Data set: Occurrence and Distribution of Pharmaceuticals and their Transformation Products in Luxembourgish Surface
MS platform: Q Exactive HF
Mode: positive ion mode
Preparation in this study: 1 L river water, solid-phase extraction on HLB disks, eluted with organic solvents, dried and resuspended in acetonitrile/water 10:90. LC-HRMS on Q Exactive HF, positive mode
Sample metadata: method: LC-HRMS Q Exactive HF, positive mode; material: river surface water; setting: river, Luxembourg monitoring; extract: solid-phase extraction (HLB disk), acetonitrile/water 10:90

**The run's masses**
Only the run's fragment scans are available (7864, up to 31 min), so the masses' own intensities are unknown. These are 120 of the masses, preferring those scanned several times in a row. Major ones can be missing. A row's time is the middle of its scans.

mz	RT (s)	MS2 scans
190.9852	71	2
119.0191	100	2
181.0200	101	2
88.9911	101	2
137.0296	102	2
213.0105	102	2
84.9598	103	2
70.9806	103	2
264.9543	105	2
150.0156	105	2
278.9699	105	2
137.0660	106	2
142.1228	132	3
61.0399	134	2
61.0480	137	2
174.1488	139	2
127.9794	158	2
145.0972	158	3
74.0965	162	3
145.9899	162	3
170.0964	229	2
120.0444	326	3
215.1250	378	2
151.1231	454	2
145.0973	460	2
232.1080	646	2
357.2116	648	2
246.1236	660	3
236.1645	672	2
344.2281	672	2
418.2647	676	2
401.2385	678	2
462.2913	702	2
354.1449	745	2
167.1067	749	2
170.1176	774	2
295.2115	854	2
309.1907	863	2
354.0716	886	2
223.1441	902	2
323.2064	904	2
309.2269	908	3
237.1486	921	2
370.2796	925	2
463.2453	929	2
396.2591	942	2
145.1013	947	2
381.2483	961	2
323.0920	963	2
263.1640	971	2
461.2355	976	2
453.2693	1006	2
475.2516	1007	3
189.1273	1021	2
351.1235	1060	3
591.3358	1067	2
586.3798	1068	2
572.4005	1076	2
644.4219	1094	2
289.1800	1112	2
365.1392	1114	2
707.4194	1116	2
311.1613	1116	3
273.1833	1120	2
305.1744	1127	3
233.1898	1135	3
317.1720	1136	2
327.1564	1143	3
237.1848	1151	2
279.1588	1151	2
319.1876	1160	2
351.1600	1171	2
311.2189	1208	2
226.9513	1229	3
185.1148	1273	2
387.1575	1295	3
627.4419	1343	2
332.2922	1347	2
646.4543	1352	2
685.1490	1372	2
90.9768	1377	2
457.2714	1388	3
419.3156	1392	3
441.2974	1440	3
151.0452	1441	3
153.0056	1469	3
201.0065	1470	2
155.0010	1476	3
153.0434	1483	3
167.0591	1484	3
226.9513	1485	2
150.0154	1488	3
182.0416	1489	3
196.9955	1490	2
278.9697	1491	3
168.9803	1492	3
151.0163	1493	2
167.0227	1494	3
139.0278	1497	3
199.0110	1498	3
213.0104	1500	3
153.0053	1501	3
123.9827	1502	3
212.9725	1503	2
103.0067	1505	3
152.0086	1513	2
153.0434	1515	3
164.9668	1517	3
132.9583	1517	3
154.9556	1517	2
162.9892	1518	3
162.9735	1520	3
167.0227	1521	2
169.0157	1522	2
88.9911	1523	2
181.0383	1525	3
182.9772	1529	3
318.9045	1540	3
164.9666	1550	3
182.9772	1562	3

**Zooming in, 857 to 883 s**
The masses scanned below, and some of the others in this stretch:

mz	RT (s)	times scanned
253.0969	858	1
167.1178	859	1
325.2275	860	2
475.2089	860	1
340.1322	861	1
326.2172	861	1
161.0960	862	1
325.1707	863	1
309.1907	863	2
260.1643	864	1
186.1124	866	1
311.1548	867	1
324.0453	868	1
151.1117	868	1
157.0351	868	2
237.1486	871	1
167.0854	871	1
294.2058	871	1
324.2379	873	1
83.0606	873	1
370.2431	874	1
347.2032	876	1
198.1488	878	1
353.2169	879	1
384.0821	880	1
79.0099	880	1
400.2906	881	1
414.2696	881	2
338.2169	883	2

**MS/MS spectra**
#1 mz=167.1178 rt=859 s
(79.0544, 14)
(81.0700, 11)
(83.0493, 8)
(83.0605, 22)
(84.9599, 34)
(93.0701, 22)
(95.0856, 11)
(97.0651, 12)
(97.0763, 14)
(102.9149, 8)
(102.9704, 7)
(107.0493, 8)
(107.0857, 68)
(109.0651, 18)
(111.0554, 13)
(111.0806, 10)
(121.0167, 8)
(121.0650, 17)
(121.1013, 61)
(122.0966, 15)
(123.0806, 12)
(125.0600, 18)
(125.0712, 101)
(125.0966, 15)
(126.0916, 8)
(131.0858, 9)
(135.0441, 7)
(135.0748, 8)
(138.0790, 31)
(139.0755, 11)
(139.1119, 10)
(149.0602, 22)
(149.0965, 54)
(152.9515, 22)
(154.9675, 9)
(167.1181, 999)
C9H15N2O+; most likely C9H14N2O as [M+H]+. No structure assigned.
Peaks: m/z 79.0544 C6H7+ | m/z 81.0700 C6H9+ | m/z 83.0493 C5H7O+ | m/z 83.0605 C4H7N2+ | m/z 93.0701 C7H9+ | m/z 95.0856 C7H11+ | m/z 97.0651 C6H9O+ | m/z 97.0763 C5H9N2+ | m/z 107.0493 C7H7O+ | m/z 107.0857 C8H11+ | m/z 109.0651 C7H9O+ | m/z 111.0554 C5H7N2O+ | m/z 111.0806 C7H11O+ | m/z 121.0650 C8H9O+ | m/z 122.0966 C8H12N+ | m/z 123.0806 C8H11O+ | m/z 125.0712 C6H9N2O+ | m/z 125.0966 C8H13O+ | m/z 126.0916 C7H12NO+ | m/z 138.0790 C7H10N2O+• | m/z 167.1181 precursor

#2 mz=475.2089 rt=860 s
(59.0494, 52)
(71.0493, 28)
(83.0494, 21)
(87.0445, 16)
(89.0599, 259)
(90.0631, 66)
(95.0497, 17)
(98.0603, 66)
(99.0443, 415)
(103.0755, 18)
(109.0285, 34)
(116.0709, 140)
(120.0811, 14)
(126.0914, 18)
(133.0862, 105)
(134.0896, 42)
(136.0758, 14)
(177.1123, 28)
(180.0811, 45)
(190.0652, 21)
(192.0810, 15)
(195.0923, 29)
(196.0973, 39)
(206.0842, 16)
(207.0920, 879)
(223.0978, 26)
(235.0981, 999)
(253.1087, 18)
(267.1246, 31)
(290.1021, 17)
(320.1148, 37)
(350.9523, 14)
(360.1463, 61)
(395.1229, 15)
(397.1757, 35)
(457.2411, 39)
C25H27N6O4+; most likely C25H26N6O4 as [M+H]+. No structure assigned.
Peaks: m/z 59.0494 C3H7O+ | m/z 98.0603 C5H8NO+ | m/z 99.0443 C5H7O2+ | m/z 116.0709 C5H10NO2+ | m/z 180.0811 C13H10N+ | m/z 207.0920 C14H11N2+ | m/z 235.0981 C14H11N4+ | m/z 360.1463 C20H18N5O2+

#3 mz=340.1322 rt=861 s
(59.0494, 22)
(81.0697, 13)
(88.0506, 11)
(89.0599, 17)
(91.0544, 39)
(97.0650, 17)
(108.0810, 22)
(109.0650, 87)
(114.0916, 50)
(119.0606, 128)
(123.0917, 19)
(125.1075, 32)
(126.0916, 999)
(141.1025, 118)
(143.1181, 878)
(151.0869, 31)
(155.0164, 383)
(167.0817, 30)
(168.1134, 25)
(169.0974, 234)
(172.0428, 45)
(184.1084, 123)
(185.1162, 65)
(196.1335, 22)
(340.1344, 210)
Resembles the [M+H]+ spectrum of Gliclazide (Cc1ccc(S(=O)(=O)NC(=O)NN2CC3CCCC3C2)cc1, m/z 324.1376); the precursor differs by +O. 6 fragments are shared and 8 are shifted. So [M+H]+ of C15H21N3O4S. Probably an extra oxygen (hydroxylated or oxidized form); the site is not known. Treat the relationship as a lead only.
Peaks: m/z 81.0697 C6H9+ | m/z 91.0544 C7H7+ | m/z 97.0650 C6H9O+ | m/z 109.0650 C7H9O+ | m/z 119.0606 C7H7N2+ | m/z 125.1075 C7H13N2+ | m/z 126.0916 C7H12NO+ | m/z 141.1025 C7H13N2O+ | m/z 143.1181 C7H15N2O+ | m/z 151.0869 C8H11N2O+ | m/z 155.0164 C7H7O2S+ | m/z 167.0817 C8H11N2O2+ | m/z 168.1134 C8H14N3O+ | m/z 169.0974 C8H13N2O2+ | m/z 172.0428 C7H10NO2S+ | m/z 184.1084 C8H14N3O2+ | m/z 340.1344 precursor

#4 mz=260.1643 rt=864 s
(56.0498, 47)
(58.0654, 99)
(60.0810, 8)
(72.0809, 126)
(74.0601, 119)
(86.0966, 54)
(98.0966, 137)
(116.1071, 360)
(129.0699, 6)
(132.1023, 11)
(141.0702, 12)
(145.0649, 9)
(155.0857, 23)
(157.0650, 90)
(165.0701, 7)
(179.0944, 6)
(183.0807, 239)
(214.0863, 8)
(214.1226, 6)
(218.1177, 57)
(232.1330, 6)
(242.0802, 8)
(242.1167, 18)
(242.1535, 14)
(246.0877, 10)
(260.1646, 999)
C16H22NO2+; most likely C16H21NO2 as [M+H]+. No structure assigned.
Peaks: m/z 56.0498 C3H6N+ | m/z 58.0654 C3H8N+ | m/z 72.0809 C4H10N+ | m/z 74.0601 C3H8NO+ | m/z 86.0966 C5H12N+ | m/z 98.0966 C6H12N+ | m/z 116.1071 C6H14NO+ | m/z 155.0857 C12H11+ | m/z 157.0650 C11H9O+ | m/z 183.0807 C13H11O+ | m/z 218.1177 C13H16NO2+ | m/z 260.1646 precursor

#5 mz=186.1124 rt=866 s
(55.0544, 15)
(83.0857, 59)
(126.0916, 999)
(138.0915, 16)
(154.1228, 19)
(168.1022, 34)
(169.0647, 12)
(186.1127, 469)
Ion formula C9H16NO3+; adduct and structure open.
Peaks: m/z 83.0857 C6H11+ | m/z 126.0916 C7H12NO+ | m/z 186.1127 precursor

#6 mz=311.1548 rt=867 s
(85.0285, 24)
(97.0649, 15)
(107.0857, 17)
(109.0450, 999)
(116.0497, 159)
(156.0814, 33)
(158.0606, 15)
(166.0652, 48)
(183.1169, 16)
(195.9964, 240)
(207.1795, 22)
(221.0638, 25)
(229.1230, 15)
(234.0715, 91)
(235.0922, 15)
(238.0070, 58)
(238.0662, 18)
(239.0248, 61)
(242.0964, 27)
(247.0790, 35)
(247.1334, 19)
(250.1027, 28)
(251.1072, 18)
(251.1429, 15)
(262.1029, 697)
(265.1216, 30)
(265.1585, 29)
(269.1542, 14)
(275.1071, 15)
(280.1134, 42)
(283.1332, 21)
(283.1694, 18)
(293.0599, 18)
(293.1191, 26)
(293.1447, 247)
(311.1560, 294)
C19H19FN2O, seen as [M+H]+; assigned to N-desmethyl-citalopram, CNCCCC1(c2ccc(F)cc2)OCc2cc(C#N)ccc21. Likely class: Benzene and substituted derivatives.
Peaks: m/z 109.0450 C7H6F+ fluorobenzyl | m/z 116.0497 C8H6N+ | m/z 166.0652 C12H8N+ | m/z 234.0715 C16H9FN+ | m/z 262.1029 C18H13FN+ | m/z 280.1134 C18H15FNO+ | m/z 293.1447 C19H18FN2+ | m/z 311.1560 precursor
Ranked candidates for C19H19FN2O [M+H]+: N-desmethyl-citalopram, CNCCCC1(c2ccc(F)cc2)OCc2cc(C#N)ccc21 0.93 | not listed 0.07

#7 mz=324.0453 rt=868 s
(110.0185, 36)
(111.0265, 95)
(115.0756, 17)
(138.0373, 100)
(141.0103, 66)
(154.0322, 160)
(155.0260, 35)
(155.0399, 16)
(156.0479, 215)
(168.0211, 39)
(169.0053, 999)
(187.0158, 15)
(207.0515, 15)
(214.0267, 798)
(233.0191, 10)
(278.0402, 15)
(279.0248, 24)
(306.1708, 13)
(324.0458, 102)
Ion formula probably C15H15ClNO3S+.
Peaks: m/z 111.0265 C6H7S+ | m/z 138.0373 C7H8NS+ | m/z 141.0103 C7H6ClO+ | m/z 154.0322 C7H8NOS+ | m/z 156.0479 C7H10NOS+ | m/z 169.0053 C8H6ClO2+ | m/z 214.0267 C9H9ClNO3+ | m/z 324.0458 precursor
Ranked candidates for C15H14ClNO3S [M+H]+: O=C(O)C(c1ccc(Cl)cc1)[N+]1([O-])CCc2sccc2C1 (in silico) 0.09 | O=C(O)C(c1ccccc1Cl)[N+]1([O-])CCc2sccc2C1 (in silico) 0.05 | not listed 0.86

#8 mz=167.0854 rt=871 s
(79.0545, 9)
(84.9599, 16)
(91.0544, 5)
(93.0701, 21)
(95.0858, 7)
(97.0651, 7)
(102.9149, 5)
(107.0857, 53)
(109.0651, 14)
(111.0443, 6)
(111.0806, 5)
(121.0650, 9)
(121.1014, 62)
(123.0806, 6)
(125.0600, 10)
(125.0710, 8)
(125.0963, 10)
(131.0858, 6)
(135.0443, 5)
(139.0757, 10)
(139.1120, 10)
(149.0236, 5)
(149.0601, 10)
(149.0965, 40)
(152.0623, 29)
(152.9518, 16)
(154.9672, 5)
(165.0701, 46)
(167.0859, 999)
Ion formula probably C13H11+. A better scan would help confirm this.

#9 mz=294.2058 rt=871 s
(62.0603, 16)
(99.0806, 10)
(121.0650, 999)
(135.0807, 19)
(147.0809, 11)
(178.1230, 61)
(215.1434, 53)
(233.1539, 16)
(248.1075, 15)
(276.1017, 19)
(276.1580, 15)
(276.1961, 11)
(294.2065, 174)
Level 2: Venlafaxine N-Oxide | C17H27NO3 | [M+H]+ | c1cc(OC)ccc1C(C[N+](C)(C)[O-])C1(O)CCCCC1.
Peaks: m/z 62.0603 C2H8NO+ | m/z 99.0806 C6H11O+ (piece *C1(O)CCCCC1) | m/z 121.0650 C8H9O+ | m/z 135.0807 C9H11O+ | m/z 147.0809 C10H11O+ | m/z 178.1230 C11H16NO+ | m/z 215.1434 C15H19O+ | m/z 233.1539 C15H21O2+ (piece *CC(c1ccc(OC)cc1)C1(O)CCCCC1) | m/z 276.1961 C17H26NO2+ | m/z 294.2065 precursor

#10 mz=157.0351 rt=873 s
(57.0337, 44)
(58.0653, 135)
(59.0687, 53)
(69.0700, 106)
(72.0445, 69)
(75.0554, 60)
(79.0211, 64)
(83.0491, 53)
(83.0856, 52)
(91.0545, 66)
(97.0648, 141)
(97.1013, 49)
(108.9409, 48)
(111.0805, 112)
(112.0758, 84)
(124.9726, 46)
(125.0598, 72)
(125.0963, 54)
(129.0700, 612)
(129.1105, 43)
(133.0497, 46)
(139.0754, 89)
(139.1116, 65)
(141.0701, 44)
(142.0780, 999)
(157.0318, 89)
Ion formula probably C4H13O2S2+. This ion alone may not settle the call.

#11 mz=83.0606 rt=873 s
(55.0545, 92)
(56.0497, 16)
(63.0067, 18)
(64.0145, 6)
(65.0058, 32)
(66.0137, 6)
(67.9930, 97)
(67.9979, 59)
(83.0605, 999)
C4H7N2+; most likely C4H6N2 as [M+H]+. No structure assigned.

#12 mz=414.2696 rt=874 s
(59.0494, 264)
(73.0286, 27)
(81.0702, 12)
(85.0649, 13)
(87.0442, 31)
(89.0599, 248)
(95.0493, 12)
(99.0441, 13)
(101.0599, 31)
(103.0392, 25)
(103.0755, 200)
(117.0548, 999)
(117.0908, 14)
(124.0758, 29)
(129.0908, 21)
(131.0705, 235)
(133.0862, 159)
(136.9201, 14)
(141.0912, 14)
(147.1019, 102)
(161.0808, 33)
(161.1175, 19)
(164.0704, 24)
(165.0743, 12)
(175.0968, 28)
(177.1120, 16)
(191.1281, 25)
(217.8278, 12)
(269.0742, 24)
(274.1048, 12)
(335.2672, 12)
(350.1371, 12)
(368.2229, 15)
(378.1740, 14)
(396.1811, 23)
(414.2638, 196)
C18H40NO9+; most likely C18H36O9 as [M+NH4]+. No structure assigned.
Peaks: m/z 59.0494 C3H7O+ | m/z 89.0599 C4H9O2+ | m/z 103.0755 C5H11O2+ | m/z 117.0548 C5H9O3+ | m/z 131.0705 C6H11O3+ | m/z 133.0862 C6H13O3+ | m/z 147.1019 C7H15O3+
Ranked candidates for C18H36O9 [M+NH4]+: COC(=O)COCCOCCOCCOCCOCCOCCOC(C)C 0.19 | CCOCCOCCOCCOCCOCCOCCOCCC(=O)OC 0.08 | not listed 0.73

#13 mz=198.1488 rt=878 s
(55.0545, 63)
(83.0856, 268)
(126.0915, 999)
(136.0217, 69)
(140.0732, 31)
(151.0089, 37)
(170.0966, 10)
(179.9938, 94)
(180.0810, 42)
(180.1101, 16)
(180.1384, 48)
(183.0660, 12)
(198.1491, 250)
Ion formula C11H20NO2+; adduct and structure open.
Peaks: m/z 55.0545 C4H7+ | m/z 83.0856 C6H11+ | m/z 126.0915 C7H12NO+ | m/z 180.1384 C11H18NO+ | m/z 198.1491 precursor

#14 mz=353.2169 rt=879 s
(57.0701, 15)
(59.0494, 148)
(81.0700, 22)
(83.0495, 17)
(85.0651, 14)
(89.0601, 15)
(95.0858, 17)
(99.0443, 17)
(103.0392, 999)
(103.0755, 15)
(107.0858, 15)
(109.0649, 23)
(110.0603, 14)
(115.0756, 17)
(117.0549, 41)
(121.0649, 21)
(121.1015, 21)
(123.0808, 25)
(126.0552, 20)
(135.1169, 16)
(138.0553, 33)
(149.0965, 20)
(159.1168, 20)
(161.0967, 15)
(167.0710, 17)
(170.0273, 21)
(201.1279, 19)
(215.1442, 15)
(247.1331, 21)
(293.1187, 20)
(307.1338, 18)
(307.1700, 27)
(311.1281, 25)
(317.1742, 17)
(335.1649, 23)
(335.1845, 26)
Ion formula C16H33O8+; adduct and structure open.
Peaks: m/z 59.0494 C3H7O+ | m/z 103.0392 C4H7O3+ | m/z 117.0549 C5H9O3+

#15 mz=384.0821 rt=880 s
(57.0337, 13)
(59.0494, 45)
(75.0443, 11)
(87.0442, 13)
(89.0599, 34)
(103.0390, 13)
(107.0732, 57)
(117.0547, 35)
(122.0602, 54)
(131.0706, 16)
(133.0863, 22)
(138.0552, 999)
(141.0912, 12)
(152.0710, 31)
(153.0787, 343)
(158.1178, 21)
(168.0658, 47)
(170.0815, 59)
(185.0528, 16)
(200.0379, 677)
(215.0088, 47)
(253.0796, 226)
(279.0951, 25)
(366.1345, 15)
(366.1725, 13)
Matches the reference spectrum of Pantoprazole. Formula C16H15F2N3O4S, ion [M+H]+, structure c1(CS(=O)c2nc3ccc(OC(F)F)cc3[nH]2)nccc(OC)c1OC. Compound class: Benzimidazoles.
Peaks: m/z 122.0602 C7H8NO+ | m/z 138.0552 C7H8NO2+ (piece *c1nccc(OC)c1OC) | m/z 153.0787 C8H11NO2+• | m/z 185.0528 C8H7F2N2O+ (piece *c1nc2ccc(OC(F)F)cc2[nH]1) | m/z 200.0379 C8H10NO3S+ (piece *S(=O)Cc1nccc(OC)c1OC)

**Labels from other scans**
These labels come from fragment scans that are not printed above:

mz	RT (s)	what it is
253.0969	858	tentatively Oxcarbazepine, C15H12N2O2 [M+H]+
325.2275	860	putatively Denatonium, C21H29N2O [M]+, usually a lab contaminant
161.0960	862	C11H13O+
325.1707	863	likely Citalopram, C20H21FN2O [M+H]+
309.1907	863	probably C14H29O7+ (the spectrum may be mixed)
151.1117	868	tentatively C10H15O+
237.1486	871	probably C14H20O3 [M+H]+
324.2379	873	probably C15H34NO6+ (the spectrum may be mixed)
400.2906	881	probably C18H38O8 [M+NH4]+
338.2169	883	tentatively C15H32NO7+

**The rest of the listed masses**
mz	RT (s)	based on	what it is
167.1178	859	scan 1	probably C9H14N2O [M+H]+
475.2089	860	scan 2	probably C25H26N6O4 [M+H]+
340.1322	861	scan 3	probably C15H21N3O4S [M+H]+
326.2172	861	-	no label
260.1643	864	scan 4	probably C16H21NO2 [M+H]+
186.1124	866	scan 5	C9H16NO3+
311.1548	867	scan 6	N-desmethyl-citalopram, C19H19FN2O [M+H]+
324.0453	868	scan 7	tentatively C15H15ClNO3S+
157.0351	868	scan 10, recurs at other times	tentatively C4H13O2S2+ (perhaps background, or a peak's tail)
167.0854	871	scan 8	tentatively C13H11+
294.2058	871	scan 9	putatively Venlafaxine N-Oxide, C17H27NO3 [M+H]+
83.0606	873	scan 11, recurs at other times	probably C4H6N2 [M+H]+ (perhaps background, or a peak's tail)
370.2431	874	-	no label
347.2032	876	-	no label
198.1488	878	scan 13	C11H20NO2+
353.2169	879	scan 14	C16H33O8+
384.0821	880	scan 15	putatively Pantoprazole, C16H15F2N3O4S [M+H]+
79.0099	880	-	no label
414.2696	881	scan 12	probably C18H36O9 [M+NH4]+